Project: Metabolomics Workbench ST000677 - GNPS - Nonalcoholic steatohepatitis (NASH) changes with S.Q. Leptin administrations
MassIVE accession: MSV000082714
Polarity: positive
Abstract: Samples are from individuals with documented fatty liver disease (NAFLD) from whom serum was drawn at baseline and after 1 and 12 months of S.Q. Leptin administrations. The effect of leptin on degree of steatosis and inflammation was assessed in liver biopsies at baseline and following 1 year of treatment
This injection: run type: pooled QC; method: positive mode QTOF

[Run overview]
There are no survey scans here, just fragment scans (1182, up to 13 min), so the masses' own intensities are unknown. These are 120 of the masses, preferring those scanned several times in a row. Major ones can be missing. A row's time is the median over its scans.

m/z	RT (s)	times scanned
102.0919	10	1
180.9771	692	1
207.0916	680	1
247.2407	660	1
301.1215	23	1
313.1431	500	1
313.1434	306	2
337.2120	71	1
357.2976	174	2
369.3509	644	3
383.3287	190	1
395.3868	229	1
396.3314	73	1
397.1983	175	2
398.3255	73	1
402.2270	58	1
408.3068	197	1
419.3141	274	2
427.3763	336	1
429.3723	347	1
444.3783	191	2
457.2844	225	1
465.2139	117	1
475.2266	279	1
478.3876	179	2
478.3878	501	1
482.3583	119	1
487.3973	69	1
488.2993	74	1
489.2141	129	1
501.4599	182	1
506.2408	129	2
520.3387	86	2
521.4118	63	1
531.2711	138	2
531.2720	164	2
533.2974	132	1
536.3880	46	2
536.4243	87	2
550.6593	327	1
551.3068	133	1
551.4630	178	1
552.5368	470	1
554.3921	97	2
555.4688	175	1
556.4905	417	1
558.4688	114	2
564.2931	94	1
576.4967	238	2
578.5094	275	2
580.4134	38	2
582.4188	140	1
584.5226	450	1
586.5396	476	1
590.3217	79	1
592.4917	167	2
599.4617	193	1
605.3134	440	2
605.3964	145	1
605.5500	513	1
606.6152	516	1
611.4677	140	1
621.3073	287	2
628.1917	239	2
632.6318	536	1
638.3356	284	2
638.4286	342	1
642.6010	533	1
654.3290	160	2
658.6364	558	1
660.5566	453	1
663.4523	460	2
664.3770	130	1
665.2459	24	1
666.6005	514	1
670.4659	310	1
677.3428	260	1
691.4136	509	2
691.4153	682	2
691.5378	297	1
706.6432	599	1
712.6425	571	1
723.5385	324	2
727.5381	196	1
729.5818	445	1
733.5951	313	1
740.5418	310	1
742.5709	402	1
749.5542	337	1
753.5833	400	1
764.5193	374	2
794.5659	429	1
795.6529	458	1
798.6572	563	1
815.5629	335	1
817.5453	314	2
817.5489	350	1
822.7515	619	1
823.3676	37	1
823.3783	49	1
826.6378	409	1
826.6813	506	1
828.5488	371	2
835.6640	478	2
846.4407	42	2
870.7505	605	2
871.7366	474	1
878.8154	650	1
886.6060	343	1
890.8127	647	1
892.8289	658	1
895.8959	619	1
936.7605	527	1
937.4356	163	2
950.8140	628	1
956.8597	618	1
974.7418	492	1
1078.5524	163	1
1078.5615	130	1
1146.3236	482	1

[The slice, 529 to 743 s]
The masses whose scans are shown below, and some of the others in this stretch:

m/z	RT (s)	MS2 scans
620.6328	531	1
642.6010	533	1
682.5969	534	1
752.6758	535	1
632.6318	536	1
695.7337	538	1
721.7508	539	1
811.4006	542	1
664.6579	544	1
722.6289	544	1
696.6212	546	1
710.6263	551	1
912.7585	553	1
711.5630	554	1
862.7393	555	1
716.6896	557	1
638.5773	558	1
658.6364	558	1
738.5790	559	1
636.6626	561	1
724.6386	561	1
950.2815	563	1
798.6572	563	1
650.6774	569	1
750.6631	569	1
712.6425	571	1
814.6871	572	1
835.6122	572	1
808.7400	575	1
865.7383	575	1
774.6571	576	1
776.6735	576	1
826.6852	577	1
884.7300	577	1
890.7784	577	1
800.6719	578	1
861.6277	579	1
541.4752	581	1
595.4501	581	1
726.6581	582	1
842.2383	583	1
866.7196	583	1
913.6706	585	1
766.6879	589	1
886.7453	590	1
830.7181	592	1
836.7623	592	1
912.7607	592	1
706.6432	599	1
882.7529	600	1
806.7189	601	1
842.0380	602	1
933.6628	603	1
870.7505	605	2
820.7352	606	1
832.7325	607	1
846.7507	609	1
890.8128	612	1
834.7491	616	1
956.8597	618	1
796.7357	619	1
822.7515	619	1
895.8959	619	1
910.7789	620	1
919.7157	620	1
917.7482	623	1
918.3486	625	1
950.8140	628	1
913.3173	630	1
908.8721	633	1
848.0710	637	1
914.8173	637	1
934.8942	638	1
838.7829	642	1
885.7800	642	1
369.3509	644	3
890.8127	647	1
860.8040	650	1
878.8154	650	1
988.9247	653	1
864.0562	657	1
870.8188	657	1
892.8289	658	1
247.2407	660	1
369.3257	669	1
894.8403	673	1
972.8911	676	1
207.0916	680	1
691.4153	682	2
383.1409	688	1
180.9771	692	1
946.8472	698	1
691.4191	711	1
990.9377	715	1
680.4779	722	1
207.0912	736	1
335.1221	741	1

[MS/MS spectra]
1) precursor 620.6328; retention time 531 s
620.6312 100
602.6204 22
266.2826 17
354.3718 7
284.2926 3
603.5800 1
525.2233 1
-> Composition C41H82NO2+; not identified further. Class: Sphingolipids.
Peak formulas, by exact mass:
  m/z 620.6312 precursor
  m/z 602.6204 C41H80NO+
  m/z 354.3718 C23H48NO+
  m/z 266.2826 C18H36N+

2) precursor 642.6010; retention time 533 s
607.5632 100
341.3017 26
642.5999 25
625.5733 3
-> Level 3: DG 18:0_18:0 | C39H76O5 | [M+NH4]+. Branching and the place of the chain on the backbone are not determined.
Peak formulas, by exact mass:
  m/z 642.5999 precursor
  m/z 607.5632 C39H75O4+

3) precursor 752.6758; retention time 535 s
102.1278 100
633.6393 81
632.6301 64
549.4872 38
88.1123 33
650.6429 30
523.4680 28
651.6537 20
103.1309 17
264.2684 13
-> Tentative composition C46H90NO6+. A better scan would help confirm this.
Peak formulas, by exact mass:
  m/z 650.6429 C42H84NO3+
  m/z 632.6301 C42H82NO2+
  m/z 549.4872 C35H65O4+
  m/z 264.2684 C18H34N+

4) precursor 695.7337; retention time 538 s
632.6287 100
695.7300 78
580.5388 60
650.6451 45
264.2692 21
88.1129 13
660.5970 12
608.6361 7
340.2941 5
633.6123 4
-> Likely inorganic or metal-containing ion.

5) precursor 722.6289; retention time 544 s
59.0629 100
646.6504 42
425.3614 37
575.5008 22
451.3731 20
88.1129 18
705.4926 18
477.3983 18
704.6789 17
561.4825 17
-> Tentative composition C44H84NO6+.

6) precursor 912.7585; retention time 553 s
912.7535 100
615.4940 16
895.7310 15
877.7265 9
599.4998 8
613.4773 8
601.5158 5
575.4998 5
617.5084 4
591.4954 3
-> Tentative composition C57H100NO7+. The selected precursor is its M+2 isotope peak.

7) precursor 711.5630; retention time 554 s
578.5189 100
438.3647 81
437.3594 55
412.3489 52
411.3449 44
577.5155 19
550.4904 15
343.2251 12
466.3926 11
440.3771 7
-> Tentative composition C47H76NaO3+. This ion alone may not settle the call.

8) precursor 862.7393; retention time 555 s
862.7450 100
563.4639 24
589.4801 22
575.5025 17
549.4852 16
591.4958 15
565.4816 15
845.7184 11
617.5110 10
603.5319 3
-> Ion C53H100NO7+, likely [M+NH4]+ of C53H96O7; structure open. Class: Glycerolipids.
Peak formulas, by exact mass:
  m/z 862.7450 precursor
  m/z 845.7184 C53H97O7+
  m/z 617.5110 C39H69O5+
  m/z 603.5319 C39H71O4+
  m/z 591.4958 C37H67O5+
  m/z 589.4801 C37H65O5+
  m/z 575.5025 C37H67O4+
  m/z 565.4816 C35H65O5+
  m/z 563.4639 C35H63O5+
  m/z 549.4852 C35H65O4+

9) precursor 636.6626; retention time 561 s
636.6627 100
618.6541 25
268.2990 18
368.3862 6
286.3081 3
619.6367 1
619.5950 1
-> Tentatively N-[(2S,3R)-3-hydroxyoctadecan-2-yl]tetracosanamide, CCCCCCCCCCCCCCCCCCCCCCCC(=O)NC(C)C(O)CCCCCCCCCCCCCCC or a related isomer (C42H85NO2, [M+H]+).
Peak formulas, by exact mass:
  m/z 636.6627 precursor
  m/z 619.6367 C42H83O2+
  m/z 618.6541 C42H84NO+
  m/z 368.3862 C24H50NO+
  m/z 268.2990 C18H38N+

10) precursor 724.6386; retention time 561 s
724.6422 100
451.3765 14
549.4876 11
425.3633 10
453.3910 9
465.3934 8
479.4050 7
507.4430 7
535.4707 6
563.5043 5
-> Composition C44H86NO6+; not identified further.
Peak formulas, by exact mass:
  m/z 724.6422 precursor
  m/z 563.5043 C36H67O4+
  m/z 549.4876 C35H65O4+
  m/z 535.4707 C34H63O4+
  m/z 507.4430 C32H59O4+
  m/z 465.3934 C29H53O4+
  m/z 453.3910 C28H53O4+
  m/z 451.3765 C28H51O4+
  m/z 425.3633 C26H49O4+

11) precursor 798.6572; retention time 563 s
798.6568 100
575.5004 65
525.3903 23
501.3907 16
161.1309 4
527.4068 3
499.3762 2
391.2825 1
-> Tentative composition C50H88NO6+.
Peak formulas, by exact mass:
  m/z 798.6568 precursor
  m/z 575.5004 C37H67O4+
  m/z 527.4068 C34H55O4+
  m/z 525.3903 C34H53O4+
  m/z 501.3907 C32H53O4+

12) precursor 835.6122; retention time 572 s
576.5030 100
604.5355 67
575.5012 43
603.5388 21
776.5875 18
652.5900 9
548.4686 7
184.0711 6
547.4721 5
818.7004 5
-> Tentative composition C51H88KO6+.
Peak formulas, by exact mass:
  m/z 604.5355 C41H73K+•
  m/z 576.5030 C39H69K+•
  m/z 575.5012 C37H67O4+
  m/z 547.4721 C35H63O4+

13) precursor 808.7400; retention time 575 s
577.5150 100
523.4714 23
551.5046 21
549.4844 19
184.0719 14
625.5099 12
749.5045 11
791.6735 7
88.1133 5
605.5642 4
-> Lipid: TG 47:1 (C50H94O6, [M+NH4]+).
Peak formulas, by exact mass:
  m/z 551.5046 C35H67O4+
  m/z 549.4844 C35H65O4+
  m/z 523.4714 C33H63O4+

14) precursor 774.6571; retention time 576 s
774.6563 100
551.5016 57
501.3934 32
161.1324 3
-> Ion C48H88NO6+, likely [M+NH4]+ of C48H84O6; structure open.
Peak formulas, by exact mass:
  m/z 774.6563 precursor
  m/z 551.5016 C35H67O4+
  m/z 501.3934 C32H53O4+
  m/z 161.1324 C12H17+

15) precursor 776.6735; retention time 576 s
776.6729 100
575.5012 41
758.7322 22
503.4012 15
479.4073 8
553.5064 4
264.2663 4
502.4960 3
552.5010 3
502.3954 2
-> Ion C48H90NO6+, likely [M+NH4]+ of C48H86O6; structure open. Class: Glycerolipids.
Peak formulas, by exact mass:
  m/z 776.6729 precursor
  m/z 575.5012 C37H67O4+
  m/z 552.5010 C34H66NO4+
  m/z 502.4960 C34H64NO+
  m/z 479.4073 C30H55O4+

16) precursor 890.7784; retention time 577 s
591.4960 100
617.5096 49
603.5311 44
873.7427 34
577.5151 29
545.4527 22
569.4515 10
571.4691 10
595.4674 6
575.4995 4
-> Ion C55H104NO7+, likely [M+NH4]+ of C55H100O7; structure open. Class: Glycerolipids.
Peak formulas, by exact mass:
  m/z 603.5311 C39H71O4+
  m/z 591.4960 C37H67O5+
  m/z 575.4995 C37H67O4+

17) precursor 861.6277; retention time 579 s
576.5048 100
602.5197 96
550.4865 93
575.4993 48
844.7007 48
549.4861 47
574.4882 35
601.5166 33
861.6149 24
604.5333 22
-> Tentative composition C53H90KO6+.
Peak formulas, by exact mass:
  m/z 604.5333 C41H73K+•
  m/z 602.5197 C41H71K+•
  m/z 601.5166 C39H69O4+
  m/z 576.5048 C39H69K+•
  m/z 574.4882 C39H67K+•
  m/z 550.4865 C37H67K+•
  m/z 549.4861 C35H65O4+

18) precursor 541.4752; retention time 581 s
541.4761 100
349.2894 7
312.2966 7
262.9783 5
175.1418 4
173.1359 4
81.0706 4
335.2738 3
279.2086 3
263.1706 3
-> Tentative composition C40H61+.

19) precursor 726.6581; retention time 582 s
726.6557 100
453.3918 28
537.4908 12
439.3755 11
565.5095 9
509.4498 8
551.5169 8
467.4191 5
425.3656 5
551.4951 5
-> Tentative composition C44H88NO6+.

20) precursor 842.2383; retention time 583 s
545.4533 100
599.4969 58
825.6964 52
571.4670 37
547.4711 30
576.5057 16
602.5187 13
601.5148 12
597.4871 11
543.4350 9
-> Likely siloxane background ion. A better scan would help confirm this.

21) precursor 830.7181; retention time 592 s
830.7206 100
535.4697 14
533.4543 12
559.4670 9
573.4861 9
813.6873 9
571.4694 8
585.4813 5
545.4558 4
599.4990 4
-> Composition C52H96NO6+; not identified further. Class: Glycerolipids.
Peak formulas, by exact mass:
  m/z 830.7206 precursor
  m/z 573.4861 C37H65O4+
  m/z 571.4694 C37H63O4+
  m/z 545.4558 C35H61O4+
  m/z 535.4697 C34H63O4+
  m/z 533.4543 C34H61O4+

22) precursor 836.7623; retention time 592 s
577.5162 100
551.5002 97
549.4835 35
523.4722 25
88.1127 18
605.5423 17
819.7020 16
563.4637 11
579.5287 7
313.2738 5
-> Composition C52H102NO6+; not identified further. Class: Glycerolipids.
Peak formulas, by exact mass:
  m/z 577.5162 C37H69O4+
  m/z 551.5002 C35H67O4+
  m/z 523.4722 C33H63O4+
  m/z 313.2738 C19H37O3+

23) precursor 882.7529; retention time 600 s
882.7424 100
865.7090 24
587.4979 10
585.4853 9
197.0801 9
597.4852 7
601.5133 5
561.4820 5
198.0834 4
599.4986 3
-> triacylglycerol; TG 53:6; C56H96O6; [M+NH4]+.
Peak formulas, by exact mass:
  m/z 597.4852 C39H65O4+
  m/z 585.4853 C38H65O4+
  m/z 197.0801 C10H13O4+

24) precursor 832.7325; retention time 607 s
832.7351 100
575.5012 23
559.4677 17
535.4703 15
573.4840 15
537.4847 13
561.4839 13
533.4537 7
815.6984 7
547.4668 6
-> Composition C52H98NO6+; not identified further.
Peak formulas, by exact mass:
  m/z 832.7351 precursor
  m/z 575.5012 C37H67O4+
  m/z 573.4840 C37H65O4+
  m/z 561.4839 C36H65O4+
  m/z 537.4847 C34H65O4+
  m/z 535.4703 C34H63O4+
  m/z 533.4537 C34H61O4+

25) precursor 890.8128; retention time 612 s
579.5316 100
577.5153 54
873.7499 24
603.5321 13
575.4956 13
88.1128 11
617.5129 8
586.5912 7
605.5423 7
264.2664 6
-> Composition C56H108NO6+; not identified further.
Peak formulas, by exact mass:
  m/z 603.5321 C39H71O4+
  m/z 586.5912 C40H76NO+
  m/z 579.5316 C37H71O4+
  m/z 577.5153 C37H69O4+

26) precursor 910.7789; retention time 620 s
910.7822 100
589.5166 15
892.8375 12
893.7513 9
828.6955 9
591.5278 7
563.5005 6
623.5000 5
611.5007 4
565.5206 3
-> triacylglycerol; TG 55:6; C58H100O6; [M+NH4]+.
Peak formulas, by exact mass:
  m/z 910.7822 precursor
  m/z 828.6955 C56H92O4+•
  m/z 623.5000 C41H67O4+
  m/z 611.5007 C40H67O4+
  m/z 589.5166 C38H69O4+
  m/z 565.5206 C36H69O4+
  m/z 563.5005 C36H67O4+

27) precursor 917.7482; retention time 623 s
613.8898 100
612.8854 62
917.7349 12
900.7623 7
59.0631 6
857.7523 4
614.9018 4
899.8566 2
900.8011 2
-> Tentative composition C58H102NaO6+. This ion alone may not settle the call.

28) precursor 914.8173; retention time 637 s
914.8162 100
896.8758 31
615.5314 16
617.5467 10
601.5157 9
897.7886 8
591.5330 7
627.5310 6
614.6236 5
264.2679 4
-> [M+NH4]+ of TG 55:4, C58H104O6 (rule-based lipid annotation).
Peak formulas, by exact mass:
  m/z 914.8162 precursor
  m/z 897.7886 C58H105O6+
  m/z 627.5310 C41H71O4+
  m/z 617.5467 C40H73O4+
  m/z 615.5314 C40H71O4+
  m/z 614.6236 C42H80NO+
  m/z 601.5157 C39H69O4+
  m/z 591.5330 C38H71O4+
  m/z 264.2679 C18H34N+

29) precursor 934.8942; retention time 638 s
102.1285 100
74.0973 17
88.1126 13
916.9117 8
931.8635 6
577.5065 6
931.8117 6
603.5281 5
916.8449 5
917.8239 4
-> Fragments with one fitting formula: 102.1285 C6H16N+, 88.1126 C5H14N+, 74.0973 C4H12N+.

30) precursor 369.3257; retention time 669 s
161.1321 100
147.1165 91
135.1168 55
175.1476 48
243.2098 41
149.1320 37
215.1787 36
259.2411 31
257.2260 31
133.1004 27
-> Fragments with one fitting formula: 161.1321 C12H17+, 149.1320 C11H17+, 147.1165 C11H15+, 135.1168 C10H15+, 133.1004 C10H13+. Ranked ion formulas (unconfirmed): C25H41N2+ 0.44.

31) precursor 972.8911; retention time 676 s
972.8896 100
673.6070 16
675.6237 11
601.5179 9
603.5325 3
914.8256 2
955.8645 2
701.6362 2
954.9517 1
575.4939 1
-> [M+NH4]+ of TG 59:3, C62H114O6 (rule-based lipid annotation).
Peak formulas, by exact mass:
  m/z 972.8896 precursor
  m/z 955.8645 C62H115O6+
  m/z 914.8256 C59H110O6+•
  m/z 603.5325 C39H71O4+
  m/z 601.5179 C39H69O4+

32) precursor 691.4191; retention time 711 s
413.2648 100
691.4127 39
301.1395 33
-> Tentative composition C40H60NaO8+.
Peak formulas, by exact mass:
  m/z 691.4127 precursor
  m/z 413.2648 C24H38NaO4+
  m/z 301.1395 C16H22NaO4+

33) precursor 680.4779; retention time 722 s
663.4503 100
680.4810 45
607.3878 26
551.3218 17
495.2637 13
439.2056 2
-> Likely Tris(2,4-di-tert-butylphenyl)phosphate, CC(C)(C)c1ccc(OP(=O)(Oc2ccc(C(C)(C)C)cc2C(C)(C)C)Oc2ccc(C(C)(C)C)cc2C(C)(C)C)c(C(C)(C)C)c1 (C42H63O4P, [M+NH4]+). Class: Organic phosphoric acids and derivatives.
Peak formulas, by exact mass:
  m/z 680.4810 precursor
  m/z 663.4503 C42H64O4P+
  m/z 607.3878 C38H56O4P+
  m/z 495.2637 C30H40O4P+
Ranked candidates for C42H63O4P [M+NH4]+:
  Tris(2,4-di-tert-butylphenyl)phosphate, CC(C)(C)c1ccc(OP(=O)(Oc2ccc(C(C)(C)C)cc2C(C)(C)C)Oc2ccc(C(C)(C)C)cc2C(C)(C)C)c(C(C)(C)C)c1 (0.73)
  something else (0.27)

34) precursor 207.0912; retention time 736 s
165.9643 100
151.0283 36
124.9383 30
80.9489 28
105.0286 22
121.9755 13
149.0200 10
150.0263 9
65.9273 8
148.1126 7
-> Probably not a sample metabolite as such: calcium adduct ion, CaC8H18NONa+.

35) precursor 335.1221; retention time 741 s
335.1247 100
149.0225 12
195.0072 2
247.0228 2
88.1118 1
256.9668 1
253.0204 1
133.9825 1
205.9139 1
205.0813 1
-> Tentatively Benzyl butyl phthalate, CCCCOC(=O)c1ccccc1C(=O)OCc1ccccc1 or a related isomer (C19H20O4, [M+Na]+). This ion alone may not settle the call.
Peak formulas, by exact mass:
  m/z 335.1247 precursor
  m/z 149.0225 C8H5O3+

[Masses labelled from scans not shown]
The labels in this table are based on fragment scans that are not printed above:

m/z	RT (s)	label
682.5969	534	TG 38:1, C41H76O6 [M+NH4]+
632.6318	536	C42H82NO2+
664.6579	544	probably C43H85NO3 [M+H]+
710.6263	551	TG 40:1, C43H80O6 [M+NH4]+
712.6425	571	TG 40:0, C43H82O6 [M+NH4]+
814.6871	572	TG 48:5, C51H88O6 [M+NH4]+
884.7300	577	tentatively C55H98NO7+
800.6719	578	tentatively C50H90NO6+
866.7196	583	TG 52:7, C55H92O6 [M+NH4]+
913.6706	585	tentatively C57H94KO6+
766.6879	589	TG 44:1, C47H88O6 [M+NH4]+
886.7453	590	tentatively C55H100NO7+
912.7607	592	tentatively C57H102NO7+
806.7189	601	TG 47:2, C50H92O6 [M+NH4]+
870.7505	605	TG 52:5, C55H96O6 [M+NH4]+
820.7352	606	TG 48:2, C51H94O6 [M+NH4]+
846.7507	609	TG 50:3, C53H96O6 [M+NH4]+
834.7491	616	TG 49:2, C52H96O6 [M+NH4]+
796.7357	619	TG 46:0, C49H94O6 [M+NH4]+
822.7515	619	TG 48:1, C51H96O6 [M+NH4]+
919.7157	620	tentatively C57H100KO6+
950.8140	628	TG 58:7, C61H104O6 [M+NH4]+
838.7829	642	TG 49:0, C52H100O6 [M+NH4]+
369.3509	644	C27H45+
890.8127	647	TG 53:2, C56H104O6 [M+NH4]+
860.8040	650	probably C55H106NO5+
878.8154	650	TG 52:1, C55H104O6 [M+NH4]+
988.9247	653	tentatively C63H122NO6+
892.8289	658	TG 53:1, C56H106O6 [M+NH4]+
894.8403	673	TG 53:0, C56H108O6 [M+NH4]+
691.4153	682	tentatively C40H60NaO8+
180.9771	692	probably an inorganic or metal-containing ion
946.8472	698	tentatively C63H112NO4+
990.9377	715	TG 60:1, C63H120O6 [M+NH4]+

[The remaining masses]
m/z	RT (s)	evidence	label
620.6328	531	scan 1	C41H82NO2+
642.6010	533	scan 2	DG 18:0_18:0, C39H76O5 [M+NH4]+
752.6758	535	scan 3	tentatively C46H90NO6+
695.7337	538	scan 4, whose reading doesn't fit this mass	unlabelled
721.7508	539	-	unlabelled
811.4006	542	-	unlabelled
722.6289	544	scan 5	tentatively C44H84NO6+
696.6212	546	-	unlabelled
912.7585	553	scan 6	perhaps an isotope peak of C57H100NO7+
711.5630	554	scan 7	tentatively C47H76NaO3+
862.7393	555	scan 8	probably C53H96O7 [M+NH4]+
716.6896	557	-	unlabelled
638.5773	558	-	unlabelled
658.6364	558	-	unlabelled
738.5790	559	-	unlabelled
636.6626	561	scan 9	tentatively N-[(2S,3R)-3-hydroxyoctadecan-2-yl]tetracosanamide or an isomer, C42H85NO2 [M+H]+
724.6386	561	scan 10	C44H86NO6+
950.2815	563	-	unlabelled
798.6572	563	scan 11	tentatively C50H88NO6+
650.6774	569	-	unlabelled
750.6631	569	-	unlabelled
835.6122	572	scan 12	tentatively C51H88KO6+
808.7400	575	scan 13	TG 47:1, C50H94O6 [M+NH4]+
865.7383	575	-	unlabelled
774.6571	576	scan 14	probably C48H84O6 [M+NH4]+
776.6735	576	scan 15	probably C48H86O6 [M+NH4]+
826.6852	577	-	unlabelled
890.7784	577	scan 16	probably C55H100O7 [M+NH4]+
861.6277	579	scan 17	tentatively C53H90KO6+
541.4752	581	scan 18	tentatively C40H61+
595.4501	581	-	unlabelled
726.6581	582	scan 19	tentatively C44H88NO6+
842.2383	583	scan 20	probably a siloxane background ion
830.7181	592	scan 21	C52H96NO6+
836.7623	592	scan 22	C52H102NO6+
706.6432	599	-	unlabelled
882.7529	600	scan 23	TG 53:6, C56H96O6 [M+NH4]+
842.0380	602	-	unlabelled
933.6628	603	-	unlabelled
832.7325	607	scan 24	C52H98NO6+
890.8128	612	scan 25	C56H108NO6+
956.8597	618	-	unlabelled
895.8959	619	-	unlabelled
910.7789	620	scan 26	TG 55:6, C58H100O6 [M+NH4]+
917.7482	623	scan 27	tentatively C58H102NaO6+
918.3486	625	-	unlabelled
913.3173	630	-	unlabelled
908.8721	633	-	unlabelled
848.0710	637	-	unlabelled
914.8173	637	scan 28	TG 55:4, C58H104O6 [M+NH4]+
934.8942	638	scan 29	unlabelled
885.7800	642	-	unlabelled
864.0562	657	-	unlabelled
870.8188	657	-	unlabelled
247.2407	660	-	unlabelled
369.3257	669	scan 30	unlabelled
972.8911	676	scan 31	TG 59:3, C62H114O6 [M+NH4]+
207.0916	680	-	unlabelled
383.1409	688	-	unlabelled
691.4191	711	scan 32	tentatively C40H60NaO8+
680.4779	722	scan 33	likely Tris(2,4-di-tert-butylphenyl)phosphate, C42H63O4P [M+NH4]+, usually a lab contaminant
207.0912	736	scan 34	probably a calcium adduct ion
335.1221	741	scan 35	tentatively Benzyl butyl phthalate or an isomer, C19H20O4 [M+Na]+, usually a lab contaminant